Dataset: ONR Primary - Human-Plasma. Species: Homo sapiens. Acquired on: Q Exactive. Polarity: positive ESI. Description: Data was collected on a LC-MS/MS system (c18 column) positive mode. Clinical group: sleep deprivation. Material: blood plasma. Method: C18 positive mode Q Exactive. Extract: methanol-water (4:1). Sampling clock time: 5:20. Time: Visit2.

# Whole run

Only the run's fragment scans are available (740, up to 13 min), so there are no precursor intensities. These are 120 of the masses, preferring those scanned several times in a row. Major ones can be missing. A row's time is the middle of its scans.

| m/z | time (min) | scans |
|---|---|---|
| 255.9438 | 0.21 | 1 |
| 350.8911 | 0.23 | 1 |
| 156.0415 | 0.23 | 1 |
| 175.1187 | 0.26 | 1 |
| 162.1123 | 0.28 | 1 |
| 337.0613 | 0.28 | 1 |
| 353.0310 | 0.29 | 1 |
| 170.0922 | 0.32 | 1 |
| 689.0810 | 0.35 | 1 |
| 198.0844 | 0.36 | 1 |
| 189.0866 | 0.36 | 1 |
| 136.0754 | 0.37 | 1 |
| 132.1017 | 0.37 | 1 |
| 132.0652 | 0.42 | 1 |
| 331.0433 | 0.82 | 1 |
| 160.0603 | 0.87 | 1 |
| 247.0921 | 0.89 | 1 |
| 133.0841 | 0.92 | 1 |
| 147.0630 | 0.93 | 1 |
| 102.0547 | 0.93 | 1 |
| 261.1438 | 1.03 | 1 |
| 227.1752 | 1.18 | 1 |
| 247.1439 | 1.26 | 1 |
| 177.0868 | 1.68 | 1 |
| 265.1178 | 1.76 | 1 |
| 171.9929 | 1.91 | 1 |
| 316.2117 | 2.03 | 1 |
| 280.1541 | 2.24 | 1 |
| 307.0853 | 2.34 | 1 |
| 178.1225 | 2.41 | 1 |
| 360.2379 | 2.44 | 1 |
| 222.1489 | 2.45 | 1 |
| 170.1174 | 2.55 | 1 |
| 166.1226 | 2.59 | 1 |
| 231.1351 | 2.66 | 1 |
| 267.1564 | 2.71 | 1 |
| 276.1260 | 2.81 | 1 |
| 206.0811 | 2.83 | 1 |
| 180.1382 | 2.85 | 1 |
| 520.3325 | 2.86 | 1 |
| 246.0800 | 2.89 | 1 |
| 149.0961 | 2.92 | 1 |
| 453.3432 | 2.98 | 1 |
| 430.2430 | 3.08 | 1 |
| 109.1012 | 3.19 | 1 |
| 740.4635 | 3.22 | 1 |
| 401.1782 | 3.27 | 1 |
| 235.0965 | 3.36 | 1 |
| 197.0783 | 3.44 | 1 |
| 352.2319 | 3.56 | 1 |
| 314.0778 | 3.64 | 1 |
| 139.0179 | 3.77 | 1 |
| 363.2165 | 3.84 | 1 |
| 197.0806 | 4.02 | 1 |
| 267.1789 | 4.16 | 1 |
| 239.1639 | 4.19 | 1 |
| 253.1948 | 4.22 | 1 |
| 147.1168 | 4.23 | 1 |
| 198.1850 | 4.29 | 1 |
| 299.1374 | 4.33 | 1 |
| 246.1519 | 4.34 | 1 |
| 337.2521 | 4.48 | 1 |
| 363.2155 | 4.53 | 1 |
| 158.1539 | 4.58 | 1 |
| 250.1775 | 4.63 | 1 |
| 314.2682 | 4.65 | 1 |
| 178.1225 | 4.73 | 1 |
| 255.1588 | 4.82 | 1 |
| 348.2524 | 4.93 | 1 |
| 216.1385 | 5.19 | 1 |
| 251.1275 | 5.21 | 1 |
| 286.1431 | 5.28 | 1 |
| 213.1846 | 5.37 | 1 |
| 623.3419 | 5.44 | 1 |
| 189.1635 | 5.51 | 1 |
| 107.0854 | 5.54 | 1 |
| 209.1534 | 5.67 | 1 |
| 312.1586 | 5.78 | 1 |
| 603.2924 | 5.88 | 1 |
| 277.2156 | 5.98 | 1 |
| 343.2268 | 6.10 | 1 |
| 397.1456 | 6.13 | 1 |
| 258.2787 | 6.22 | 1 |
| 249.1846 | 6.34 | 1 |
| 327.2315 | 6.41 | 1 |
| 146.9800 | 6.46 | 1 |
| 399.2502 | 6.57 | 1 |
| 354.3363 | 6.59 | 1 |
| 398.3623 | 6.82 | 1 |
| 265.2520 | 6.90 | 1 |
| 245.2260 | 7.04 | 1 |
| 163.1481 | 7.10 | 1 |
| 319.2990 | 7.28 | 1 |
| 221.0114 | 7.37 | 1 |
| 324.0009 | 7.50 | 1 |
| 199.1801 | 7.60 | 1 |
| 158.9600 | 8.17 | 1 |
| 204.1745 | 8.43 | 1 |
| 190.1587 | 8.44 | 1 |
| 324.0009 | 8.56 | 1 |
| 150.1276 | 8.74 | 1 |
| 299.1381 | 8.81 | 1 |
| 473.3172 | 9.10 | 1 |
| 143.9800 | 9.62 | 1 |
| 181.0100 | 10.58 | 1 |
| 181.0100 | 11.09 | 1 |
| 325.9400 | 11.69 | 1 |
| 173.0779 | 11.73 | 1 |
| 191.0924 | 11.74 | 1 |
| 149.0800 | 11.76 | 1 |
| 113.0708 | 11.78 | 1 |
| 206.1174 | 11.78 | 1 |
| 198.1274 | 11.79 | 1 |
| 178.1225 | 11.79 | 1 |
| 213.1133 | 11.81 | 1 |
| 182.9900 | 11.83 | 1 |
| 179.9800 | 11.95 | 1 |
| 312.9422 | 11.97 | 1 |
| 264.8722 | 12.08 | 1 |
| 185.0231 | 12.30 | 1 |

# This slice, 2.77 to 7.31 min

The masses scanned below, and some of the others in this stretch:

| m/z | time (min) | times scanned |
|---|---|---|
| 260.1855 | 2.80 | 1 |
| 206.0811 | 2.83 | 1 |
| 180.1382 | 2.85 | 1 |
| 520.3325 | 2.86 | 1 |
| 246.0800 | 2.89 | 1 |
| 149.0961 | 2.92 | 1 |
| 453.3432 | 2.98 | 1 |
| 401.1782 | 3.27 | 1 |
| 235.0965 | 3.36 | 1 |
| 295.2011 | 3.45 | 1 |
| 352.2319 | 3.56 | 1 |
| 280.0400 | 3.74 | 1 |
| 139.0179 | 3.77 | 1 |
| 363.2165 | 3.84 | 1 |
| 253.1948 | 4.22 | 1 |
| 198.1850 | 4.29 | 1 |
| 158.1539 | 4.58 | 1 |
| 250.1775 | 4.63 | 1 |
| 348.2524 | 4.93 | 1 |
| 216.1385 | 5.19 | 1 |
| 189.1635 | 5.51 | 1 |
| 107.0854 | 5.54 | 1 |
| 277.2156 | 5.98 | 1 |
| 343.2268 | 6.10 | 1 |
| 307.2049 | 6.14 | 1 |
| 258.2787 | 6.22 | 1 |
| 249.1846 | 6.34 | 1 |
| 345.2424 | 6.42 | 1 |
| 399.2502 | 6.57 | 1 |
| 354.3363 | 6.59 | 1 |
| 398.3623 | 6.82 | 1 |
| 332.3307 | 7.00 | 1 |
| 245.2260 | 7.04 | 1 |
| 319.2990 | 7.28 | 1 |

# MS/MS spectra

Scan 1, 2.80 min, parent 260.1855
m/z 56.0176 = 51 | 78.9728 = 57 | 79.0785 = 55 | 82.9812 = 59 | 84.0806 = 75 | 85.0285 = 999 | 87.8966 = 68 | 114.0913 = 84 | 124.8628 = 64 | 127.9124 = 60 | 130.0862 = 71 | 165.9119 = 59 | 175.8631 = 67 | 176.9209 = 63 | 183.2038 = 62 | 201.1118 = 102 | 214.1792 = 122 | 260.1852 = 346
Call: Ion formula C13H26NO4+; adduct and structure open.
Annotated peaks:
84.0806: C5H10N+
85.0285: C4H5O2+
114.0913: C6H12NO+
130.0862: C6H12NO2+
201.1118: C10H17O4+
214.1792: C12H24NO2+
260.1852: C13H26NO4+ (precursor)

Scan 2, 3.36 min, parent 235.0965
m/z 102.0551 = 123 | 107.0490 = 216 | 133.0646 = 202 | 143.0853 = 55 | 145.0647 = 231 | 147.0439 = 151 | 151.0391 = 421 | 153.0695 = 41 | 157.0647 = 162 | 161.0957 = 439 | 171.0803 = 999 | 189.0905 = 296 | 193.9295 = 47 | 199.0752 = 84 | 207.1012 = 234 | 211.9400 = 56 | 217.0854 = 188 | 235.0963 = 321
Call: Ion formula C13H15O4+; adduct and structure open.
Annotated peaks:
107.0490: C7H7O+
133.0646: C9H9O+
143.0853: C11H11+
145.0647: C10H9O+
147.0439: C9H7O2+
151.0391: C8H7O3+
153.0695: C12H9+
157.0647: C11H9O+
161.0957: C11H13O+
171.0803: C12H11O+
189.0905: C12H13O2+
199.0752: C13H11O2+
207.1012: C12H15O3+
217.0854: C13H13O3+
235.0963: C13H15O4+ (precursor)

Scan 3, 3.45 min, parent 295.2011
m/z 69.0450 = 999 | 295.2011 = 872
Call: Ion formula probably C16H27N2O3+.
Annotated peaks:
69.0450: C3H5N2+
295.2011: C16H27N2O3+ (precursor)

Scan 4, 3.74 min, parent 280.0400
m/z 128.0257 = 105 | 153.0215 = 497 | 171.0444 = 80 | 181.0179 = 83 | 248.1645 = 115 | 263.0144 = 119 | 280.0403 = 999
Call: C13H12Cl2N3+; most likely C13H11Cl2N3 as [M+H]+. No structure assigned. Likely class: Benzene and substituted derivatives.
Chance of each structure for C13H11Cl2N3 [M+H]+:
20% 1,2-bis(2-chlorophenyl)guanidine, NC(=Nc1ccccc1Cl)Nc1ccccc1Cl
9% 1,2-bis(4-chlorophenyl)guanidine, NC(=Nc1ccc(Cl)cc1)Nc1ccc(Cl)cc1
71% not listed
Annotated peaks:
128.0257: C6H7ClN+
153.0215: C7H6ClN2+
263.0144: C13H9Cl2N2+
280.0403: C13H12Cl2N3+ (precursor)

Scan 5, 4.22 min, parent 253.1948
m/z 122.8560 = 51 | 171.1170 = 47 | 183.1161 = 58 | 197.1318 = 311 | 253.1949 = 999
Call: Ion formula C19H25+; adduct and structure open.
Annotated peaks:
171.1170: C13H15+
183.1161: C14H15+
197.1318: C15H17+
253.1949: C19H25+ (precursor)

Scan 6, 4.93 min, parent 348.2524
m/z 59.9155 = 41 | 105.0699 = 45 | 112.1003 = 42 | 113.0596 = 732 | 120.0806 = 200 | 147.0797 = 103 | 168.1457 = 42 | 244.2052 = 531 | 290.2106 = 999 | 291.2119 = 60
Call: Ion formula C21H34NO3+; adduct and structure open. Likely class: Carboxylic acids and derivatives.
Annotated peaks:
105.0699: C8H9+
113.0596: C6H9O2+
120.0806: C8H10N+
147.0797: C10H11O+
244.2052: C17H26N+
290.2106: C18H28NO2+

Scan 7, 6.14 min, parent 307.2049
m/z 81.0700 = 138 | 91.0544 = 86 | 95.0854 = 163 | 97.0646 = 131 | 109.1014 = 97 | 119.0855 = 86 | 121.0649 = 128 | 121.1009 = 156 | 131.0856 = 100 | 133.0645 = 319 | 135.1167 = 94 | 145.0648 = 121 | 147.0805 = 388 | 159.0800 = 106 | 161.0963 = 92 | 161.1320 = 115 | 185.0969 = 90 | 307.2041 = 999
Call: Ion formula C22H27O+; adduct and structure open. Another ion of the same compound would help confirm this.
Annotated peaks:
81.0700: C6H9+
91.0544: C7H7+
95.0854: C7H11+
97.0646: C6H9O+
109.1014: C8H13+
119.0855: C9H11+
121.0649: C8H9O+
121.1009: C9H13+
131.0856: C10H11+
133.0645: C9H9O+
135.1167: C10H15+
145.0648: C10H9O+
147.0805: C10H11O+
159.0800: C11H11O+
161.0963: C11H13O+
161.1320: C12H17+
185.0969: C13H13O+
307.2041: C22H27O+ (precursor)

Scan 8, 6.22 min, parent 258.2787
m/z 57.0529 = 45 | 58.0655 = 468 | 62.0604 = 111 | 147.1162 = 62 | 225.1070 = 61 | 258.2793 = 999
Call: Ion formula C16H36NO+; adduct and structure open.
Annotated peaks:
58.0655: C3H8N+
62.0604: C2H8NO+
258.2793: C16H36NO+ (precursor)

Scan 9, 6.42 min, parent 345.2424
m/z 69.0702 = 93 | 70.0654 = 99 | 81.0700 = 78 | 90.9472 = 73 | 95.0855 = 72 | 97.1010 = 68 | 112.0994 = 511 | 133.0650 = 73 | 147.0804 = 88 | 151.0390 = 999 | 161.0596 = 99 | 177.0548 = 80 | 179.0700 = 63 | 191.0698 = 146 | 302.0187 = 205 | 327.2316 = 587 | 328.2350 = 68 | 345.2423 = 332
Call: Ion formula C22H33O3+; adduct and structure open.
Annotated peaks:
69.0702: C5H9+
81.0700: C6H9+
95.0855: C7H11+
97.1010: C7H13+
133.0650: C9H9O+
147.0804: C10H11O+
151.0390: C8H7O3+
161.0596: C10H9O2+
177.0548: C10H9O3+
179.0700: C10H11O3+
191.0698: C11H11O3+
327.2316: C22H31O2+
345.2423: C22H33O3+ (precursor)

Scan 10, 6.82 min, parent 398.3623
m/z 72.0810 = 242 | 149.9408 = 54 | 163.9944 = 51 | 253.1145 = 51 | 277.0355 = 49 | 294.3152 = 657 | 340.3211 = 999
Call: Ion formula C24H48NO3+; adduct and structure open.
Annotated peaks:
72.0810: C4H10N+
294.3152: C20H40N+
340.3211: C21H42NO2+

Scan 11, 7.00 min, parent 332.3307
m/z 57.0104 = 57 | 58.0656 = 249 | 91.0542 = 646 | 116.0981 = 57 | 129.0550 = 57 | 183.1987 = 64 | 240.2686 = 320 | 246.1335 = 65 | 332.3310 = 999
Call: Ion formula C23H42N+; adduct and structure open. Likely class: Benzene and substituted derivatives.
Annotated peaks:
58.0656: C3H8N+
91.0542: C7H7+
240.2686: C16H34N+
332.3310: C23H42N+ (precursor)

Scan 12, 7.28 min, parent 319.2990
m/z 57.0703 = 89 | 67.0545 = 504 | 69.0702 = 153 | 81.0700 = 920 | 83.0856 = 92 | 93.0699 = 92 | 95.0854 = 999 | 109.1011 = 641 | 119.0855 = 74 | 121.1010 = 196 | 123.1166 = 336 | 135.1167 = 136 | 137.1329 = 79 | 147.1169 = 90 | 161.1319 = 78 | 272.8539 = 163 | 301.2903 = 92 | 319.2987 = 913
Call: Ion formula C22H39O+; adduct and structure open. Likely class: Fatty Acyls.
Annotated peaks:
57.0703: C4H9+
67.0545: C5H7+
69.0702: C5H9+
81.0700: C6H9+
83.0856: C6H11+
93.0699: C7H9+
95.0854: C7H11+
109.1011: C8H13+
119.0855: C9H11+
121.1010: C9H13+
123.1166: C9H15+
135.1167: C10H15+
137.1329: C10H17+
147.1169: C11H15+
161.1319: C12H17+
319.2987: C22H39O+ (precursor)

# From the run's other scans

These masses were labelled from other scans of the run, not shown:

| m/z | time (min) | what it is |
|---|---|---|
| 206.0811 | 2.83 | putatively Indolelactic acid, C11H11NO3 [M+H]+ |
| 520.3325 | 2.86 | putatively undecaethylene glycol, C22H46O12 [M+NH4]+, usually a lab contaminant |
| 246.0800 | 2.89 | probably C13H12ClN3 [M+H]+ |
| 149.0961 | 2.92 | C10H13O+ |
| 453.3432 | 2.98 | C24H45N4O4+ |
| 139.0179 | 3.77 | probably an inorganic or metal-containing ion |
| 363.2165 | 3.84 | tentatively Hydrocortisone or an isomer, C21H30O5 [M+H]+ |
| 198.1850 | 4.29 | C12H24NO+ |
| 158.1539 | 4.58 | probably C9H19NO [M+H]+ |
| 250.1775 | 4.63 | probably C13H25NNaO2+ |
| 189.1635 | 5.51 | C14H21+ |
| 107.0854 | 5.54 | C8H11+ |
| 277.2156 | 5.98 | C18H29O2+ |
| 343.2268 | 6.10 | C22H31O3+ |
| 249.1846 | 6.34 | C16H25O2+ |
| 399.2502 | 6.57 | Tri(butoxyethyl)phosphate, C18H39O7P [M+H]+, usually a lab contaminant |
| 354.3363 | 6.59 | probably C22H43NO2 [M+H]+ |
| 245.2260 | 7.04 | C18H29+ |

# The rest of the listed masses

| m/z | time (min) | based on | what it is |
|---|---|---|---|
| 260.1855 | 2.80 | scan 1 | C13H26NO4+ |
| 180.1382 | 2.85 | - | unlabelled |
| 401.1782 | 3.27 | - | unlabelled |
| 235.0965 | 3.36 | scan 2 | C13H15O4+ |
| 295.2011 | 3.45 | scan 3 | tentatively C16H27N2O3+ |
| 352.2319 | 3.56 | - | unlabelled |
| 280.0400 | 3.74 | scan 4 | probably C13H11Cl2N3 [M+H]+ |
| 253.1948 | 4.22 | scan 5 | C19H25+ |
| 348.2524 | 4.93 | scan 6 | C21H34NO3+ |
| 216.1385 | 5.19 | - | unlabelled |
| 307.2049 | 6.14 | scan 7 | probably C22H27O+ |
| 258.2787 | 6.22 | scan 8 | C16H36NO+ |
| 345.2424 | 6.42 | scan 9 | C22H33O3+ |
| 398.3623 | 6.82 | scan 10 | C24H48NO3+ |
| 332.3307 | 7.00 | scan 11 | C23H42N+ |
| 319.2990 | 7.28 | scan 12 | C22H39O+ |